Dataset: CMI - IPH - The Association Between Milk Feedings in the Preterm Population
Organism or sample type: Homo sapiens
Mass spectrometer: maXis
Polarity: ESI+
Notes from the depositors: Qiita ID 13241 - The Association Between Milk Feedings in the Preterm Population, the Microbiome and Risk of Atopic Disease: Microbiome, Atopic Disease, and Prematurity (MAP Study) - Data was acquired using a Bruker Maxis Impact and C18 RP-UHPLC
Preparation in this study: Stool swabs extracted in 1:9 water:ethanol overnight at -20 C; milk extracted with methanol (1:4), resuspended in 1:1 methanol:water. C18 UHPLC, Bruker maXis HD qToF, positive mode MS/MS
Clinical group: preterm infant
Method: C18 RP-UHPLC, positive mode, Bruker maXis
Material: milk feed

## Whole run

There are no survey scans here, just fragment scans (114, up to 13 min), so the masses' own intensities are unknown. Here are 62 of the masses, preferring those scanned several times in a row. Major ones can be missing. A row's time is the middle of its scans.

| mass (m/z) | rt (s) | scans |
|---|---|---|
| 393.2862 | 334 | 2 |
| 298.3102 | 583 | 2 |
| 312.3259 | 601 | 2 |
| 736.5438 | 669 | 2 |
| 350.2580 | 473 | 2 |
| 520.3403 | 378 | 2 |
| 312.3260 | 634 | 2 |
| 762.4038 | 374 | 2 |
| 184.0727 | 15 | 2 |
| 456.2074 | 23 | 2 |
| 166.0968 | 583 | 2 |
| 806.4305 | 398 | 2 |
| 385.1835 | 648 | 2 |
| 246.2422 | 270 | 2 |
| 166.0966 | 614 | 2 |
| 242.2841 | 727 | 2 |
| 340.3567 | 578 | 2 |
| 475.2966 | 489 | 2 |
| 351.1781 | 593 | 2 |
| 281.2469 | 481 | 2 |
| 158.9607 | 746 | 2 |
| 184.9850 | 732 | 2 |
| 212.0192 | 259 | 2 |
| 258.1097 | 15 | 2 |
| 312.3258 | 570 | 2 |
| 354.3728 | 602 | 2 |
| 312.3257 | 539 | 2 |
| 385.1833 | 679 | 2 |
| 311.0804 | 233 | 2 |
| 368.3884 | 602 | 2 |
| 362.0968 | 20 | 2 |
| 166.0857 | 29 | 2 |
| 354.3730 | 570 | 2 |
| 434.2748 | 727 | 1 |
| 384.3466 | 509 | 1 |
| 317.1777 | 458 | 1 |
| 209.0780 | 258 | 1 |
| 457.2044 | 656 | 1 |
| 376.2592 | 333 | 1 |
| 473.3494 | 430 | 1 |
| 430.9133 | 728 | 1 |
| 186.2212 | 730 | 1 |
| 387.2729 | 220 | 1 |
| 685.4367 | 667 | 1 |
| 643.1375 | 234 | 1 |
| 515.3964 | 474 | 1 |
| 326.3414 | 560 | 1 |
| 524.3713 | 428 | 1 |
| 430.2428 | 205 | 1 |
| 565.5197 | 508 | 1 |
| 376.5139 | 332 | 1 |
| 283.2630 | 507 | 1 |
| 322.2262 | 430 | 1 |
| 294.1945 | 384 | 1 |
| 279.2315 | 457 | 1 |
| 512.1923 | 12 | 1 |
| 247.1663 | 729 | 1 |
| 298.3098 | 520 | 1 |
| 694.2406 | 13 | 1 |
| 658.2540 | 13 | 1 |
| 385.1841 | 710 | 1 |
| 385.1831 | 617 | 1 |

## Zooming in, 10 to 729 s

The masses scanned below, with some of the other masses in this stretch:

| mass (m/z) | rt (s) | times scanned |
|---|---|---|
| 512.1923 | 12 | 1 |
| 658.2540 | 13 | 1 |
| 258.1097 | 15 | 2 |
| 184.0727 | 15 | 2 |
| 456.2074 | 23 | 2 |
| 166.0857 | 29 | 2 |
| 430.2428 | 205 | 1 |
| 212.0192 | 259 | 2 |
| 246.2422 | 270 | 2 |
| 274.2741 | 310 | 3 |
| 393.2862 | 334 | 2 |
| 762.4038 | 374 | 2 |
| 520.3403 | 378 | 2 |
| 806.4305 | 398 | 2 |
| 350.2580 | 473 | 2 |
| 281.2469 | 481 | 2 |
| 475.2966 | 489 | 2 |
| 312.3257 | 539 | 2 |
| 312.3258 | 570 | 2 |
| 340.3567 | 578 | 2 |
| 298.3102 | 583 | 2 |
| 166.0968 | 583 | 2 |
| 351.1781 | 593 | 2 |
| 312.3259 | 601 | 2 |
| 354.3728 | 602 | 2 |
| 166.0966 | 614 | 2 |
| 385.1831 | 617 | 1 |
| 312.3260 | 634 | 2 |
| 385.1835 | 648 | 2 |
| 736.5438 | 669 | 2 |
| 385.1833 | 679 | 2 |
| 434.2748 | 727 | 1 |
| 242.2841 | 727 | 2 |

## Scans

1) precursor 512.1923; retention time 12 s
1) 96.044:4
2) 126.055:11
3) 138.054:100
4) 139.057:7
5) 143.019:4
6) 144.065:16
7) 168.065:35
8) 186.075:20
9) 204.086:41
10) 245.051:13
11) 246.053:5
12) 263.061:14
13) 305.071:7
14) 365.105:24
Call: [M+H-H2O]+ of C20H35NO15; a weak lead is globo-H, CC(=O)NC1C(O)OC(CO)C(O)C1OC1OC(CO)C(O)C(O)C1OC1OC(C)C(O)C(O)C1O or something close to it. Likely class: Organooxygen compounds.
Peaks: 365.105: C14H21O11+ loss of C6H13NO3; 305.071: C8H17O12+; 263.061: C6H15O11+; 245.051: C6H13O10+; 204.086: C8H14NO5+; 186.075: C8H12NO4+; 168.065: C8H10NO3+; 144.065: C6H10NO3+; 138.054: C7H8NO2+; 126.055: C6H8NO2+; 96.044: C5H6NO+
Possible structures for C20H35NO15 [M+H-H2O]+ (probability): globo-H, CC(=O)NC1C(O)OC(CO)C(O)C1OC1OC(CO)C(O)C(O)C1OC1OC(C)C(O)C(O)C1O, p=31%; Glycan Le-X Trisaccharide, CC(=O)NC1C(O)OC(CO)C(OC2OC(CO)C(O)C(O)C2O)C1OC1OC(C)C(O)C(O)C1O, p=8%; Glycan Le-A Trisaccharide, CC(=O)NC1C(O)OC(CO)C(OC2OC(C)C(O)C(O)C2O)C1OC1OC(CO)C(O)C(O)C1O, p=6%; other, p=55%

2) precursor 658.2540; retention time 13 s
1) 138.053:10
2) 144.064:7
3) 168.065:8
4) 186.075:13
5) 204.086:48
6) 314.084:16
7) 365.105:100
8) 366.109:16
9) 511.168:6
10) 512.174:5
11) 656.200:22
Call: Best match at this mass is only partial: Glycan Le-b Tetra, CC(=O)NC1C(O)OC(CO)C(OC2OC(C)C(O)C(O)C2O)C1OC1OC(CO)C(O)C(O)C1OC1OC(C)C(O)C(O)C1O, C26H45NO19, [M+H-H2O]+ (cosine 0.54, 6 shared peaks).

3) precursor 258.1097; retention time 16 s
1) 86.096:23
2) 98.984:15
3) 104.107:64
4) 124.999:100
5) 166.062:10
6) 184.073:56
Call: [M+H]+ of Glycero-3-phosphocholine (C8H20NO6P); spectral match. C[N+](C)(C)CCOP(=O)([O-])OCC(O)CO. (Glycerophospholipids).
Peaks: 184.073: C5H15NO4P+ phosphocholine head group; 166.062: C5H13NO3P+ loss of C3H8O3; 124.999: C2H6O4P+ loss of C6H15NO2; 104.107: C5H14NO+ choline; 98.984: H4O4P+ loss of C8H17NO2; 86.096: C5H12N+ loss of C3H9O6P

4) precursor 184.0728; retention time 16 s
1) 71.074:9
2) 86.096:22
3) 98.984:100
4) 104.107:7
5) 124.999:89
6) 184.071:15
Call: Phosphocholine, C5H14NO4P, [M+H]+, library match (level 2). SMILES C[N+](C)(C)CCOP(=O)([O-])O. Compound class: Organic nitrogen compounds > Organonitrogen compounds.
Peaks: 184.071: C5H15NO4P+ (precursor); 124.999: C2H6O4P+ loss of C3H9N; 104.107: C5H14NO+ choline; 98.984: H4O4P+ loss of C5H11N; 86.096: C5H12N+ loss of H3PO4

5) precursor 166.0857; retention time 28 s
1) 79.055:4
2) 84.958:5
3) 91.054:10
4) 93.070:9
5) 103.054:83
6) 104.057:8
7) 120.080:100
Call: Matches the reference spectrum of Phenylalanine. Formula C9H11NO2, ion [M+H]+, structure NC(Cc1ccccc1)C(=O)O.
Peaks: 120.080: C8H10N+ phenylalanine immonium; 103.054: C8H7+ loss of CH5NO2; 93.070: C7H9+ loss of C2H3NO2; 91.054: C7H7+ benzyl/tropylium; 79.055: C6H7+ loss of C3H5NO2

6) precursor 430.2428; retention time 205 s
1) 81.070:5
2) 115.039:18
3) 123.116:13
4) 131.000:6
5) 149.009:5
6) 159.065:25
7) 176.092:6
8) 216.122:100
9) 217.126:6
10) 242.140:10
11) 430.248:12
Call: Likely COC(=O)CCC(=O)OCCN1C(C)(C)CC(OC(=O)CCC(=O)OC)CC1(C)C (C21H35NO8, [M+H]+). Likely class: Carboxylic acids and derivatives.
Peaks: 216.122: C10H18NO4+; 176.092: C7H14NO4+; 159.065: C7H11O4+; 123.116: C9H15+; 115.039: C5H7O3+; 81.070: C6H9+
Possible structures for C21H35NO8 [M+H]+ (probability): COC(=O)CCC(=O)OCCN1C(C)(C)CC(OC(=O)CCC(=O)OC)CC1(C)C, p=77%; other, p=23%

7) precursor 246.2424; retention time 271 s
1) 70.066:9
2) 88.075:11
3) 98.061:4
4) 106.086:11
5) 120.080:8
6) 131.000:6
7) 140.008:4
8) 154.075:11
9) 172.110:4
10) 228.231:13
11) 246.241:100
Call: Composition C14H32NO2+; not identified further.
Peaks: 246.241: C14H32NO2+ (precursor); 228.231: C14H30NO+ loss of H2O; 106.086: C4H12NO2+ loss of C10H20; 88.075: C4H10NO+ loss of C10H22O; 70.066: C4H8N+

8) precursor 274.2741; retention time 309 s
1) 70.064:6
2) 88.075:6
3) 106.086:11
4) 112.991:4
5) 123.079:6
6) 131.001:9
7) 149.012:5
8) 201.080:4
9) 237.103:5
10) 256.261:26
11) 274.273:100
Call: Ion C16H36NO2+, likely [M+H]+ of C16H35NO2; structure open.
Peaks: 274.273: C16H36NO2+ (precursor); 256.261: C16H34NO+ loss of H2O; 106.086: C4H12NO2+ loss of C12H24; 88.075: C4H10NO+ loss of C12H26O; 70.064: C4H8N+
Possible structures (probability): Lauryldiethanolamine, CCCCCCCCCCCCN(CCO)CCO as [M+H]+, p=46%; Palmitic acid, CCCCCCCCCCCCCCCC(=O)O as [M+NH4]+, p=10%; other, p=44%

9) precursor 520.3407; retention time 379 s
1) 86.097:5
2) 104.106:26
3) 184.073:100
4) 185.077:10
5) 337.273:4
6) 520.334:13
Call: LPC 18:2, C26H50NO7P, [M+H]+; lysophosphatidylcholine by its class-specific fragments.
Peaks: 520.334: C26H51NO7P+ (precursor); 337.273: C21H37O3+ loss of C5H14NO4P; 184.073: C5H15NO4P+; 104.106: C5H14NO+; 86.097: C5H12N+

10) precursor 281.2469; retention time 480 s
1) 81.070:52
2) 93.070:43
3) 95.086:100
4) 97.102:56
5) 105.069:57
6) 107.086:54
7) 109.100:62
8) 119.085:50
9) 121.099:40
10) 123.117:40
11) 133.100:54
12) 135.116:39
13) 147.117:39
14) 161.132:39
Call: Composition C18H33O2+; not identified further. Likely class: Fatty Acyls.
Peaks: 147.117: C11H15+; 135.116: C10H15+ loss of C8H18O2; 133.100: C10H13+; 123.117: C9H15+ loss of C9H18O2; 119.085: C9H11+; 109.100: C8H13+ loss of C10H20O2; 107.086: C8H11+ loss of C10H22O2; 105.069: C8H9+; 97.102: C7H13+ loss of C11H20O2; 95.086: C7H11+ loss of C11H22O2; 93.070: C7H9+ loss of C11H24O2; 81.070: C6H9+

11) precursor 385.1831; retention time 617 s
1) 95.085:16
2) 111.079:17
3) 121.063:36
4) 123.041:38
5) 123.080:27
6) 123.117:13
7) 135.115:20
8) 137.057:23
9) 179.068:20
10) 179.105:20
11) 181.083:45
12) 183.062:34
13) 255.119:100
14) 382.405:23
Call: Ranked ion formulas (unconfirmed): C17H30NaO8+ 0.15. Low-mass fragments fit 123.117 C9H15+, 95.085 C7H11+.

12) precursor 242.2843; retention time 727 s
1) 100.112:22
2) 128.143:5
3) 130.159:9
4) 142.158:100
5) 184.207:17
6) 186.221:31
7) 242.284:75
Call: [M]+ of Tetrabutylammonium (C16H36N); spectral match. CCCC[N+](CCCC)(CCCC)CCCC. Class: Organonitrogen compounds.
Peaks: 242.284: C16H36N+ (precursor); 186.221: C12H28N+ loss of C4H8; 184.207: C12H26N+ loss of C4H10; 142.158: C9H20N+ loss of C7H16; 130.159: C8H20N+ loss of C8H16; 128.143: C8H18N+ loss of C8H18; 100.112: C6H14N+ loss of C10H22

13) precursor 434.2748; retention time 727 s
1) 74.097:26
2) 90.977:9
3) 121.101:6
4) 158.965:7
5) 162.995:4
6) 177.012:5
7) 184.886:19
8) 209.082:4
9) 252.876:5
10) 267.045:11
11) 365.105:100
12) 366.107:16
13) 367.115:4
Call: Low-mass fragments fit 121.101 C9H13+, 74.097 C4H12N+.

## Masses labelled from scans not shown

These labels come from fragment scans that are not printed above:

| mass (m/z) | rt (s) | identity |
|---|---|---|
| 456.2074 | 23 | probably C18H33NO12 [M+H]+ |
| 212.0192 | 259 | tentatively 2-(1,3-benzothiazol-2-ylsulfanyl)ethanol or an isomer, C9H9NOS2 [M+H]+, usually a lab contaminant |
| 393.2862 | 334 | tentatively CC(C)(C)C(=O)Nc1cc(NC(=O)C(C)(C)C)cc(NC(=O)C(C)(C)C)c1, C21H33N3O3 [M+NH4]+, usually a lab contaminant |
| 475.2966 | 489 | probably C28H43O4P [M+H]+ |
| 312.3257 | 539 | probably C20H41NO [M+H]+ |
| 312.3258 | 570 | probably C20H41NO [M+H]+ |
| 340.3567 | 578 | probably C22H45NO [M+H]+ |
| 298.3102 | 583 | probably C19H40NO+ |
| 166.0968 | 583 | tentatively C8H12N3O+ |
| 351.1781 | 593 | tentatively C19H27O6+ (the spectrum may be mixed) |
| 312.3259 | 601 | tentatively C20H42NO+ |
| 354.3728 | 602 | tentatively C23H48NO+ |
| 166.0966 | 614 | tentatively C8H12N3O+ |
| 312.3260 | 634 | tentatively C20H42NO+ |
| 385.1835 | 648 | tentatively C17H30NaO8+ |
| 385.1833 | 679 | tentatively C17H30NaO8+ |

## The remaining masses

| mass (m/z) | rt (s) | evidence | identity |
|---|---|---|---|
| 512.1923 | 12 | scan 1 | tentatively globo-H or an isomer, C20H35NO15 [M+H-H2O]+ |
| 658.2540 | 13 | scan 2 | unknown |
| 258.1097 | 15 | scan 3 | putatively Glycero-3-phosphocholine, C8H20NO6P [M+H]+ |
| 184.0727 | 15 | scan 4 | putatively Phosphocholine, C5H14NO4P [M+H]+ |
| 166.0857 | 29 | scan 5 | putatively Phenylalanine, C9H11NO2 [M+H]+ |
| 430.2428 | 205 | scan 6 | likely COC(=O)CCC(=O)OCCN1C(C)(C)CC(OC(=O)CCC(=O)OC)CC1(C)C, C21H35NO8 [M+H]+, usually a lab contaminant |
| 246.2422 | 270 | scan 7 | C14H32NO2+ |
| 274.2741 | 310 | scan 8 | probably C16H35NO2 [M+H]+ |
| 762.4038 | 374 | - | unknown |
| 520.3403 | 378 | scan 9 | LPC 18:2, C26H50NO7P [M+H]+ |
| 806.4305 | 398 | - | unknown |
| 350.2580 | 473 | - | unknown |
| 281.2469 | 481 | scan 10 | C18H33O2+ |
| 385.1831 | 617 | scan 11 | unknown |
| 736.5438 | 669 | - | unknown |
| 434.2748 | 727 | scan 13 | unknown |
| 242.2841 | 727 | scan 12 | putatively Tetrabutylammonium, C16H36N [M]+, usually a lab contaminant |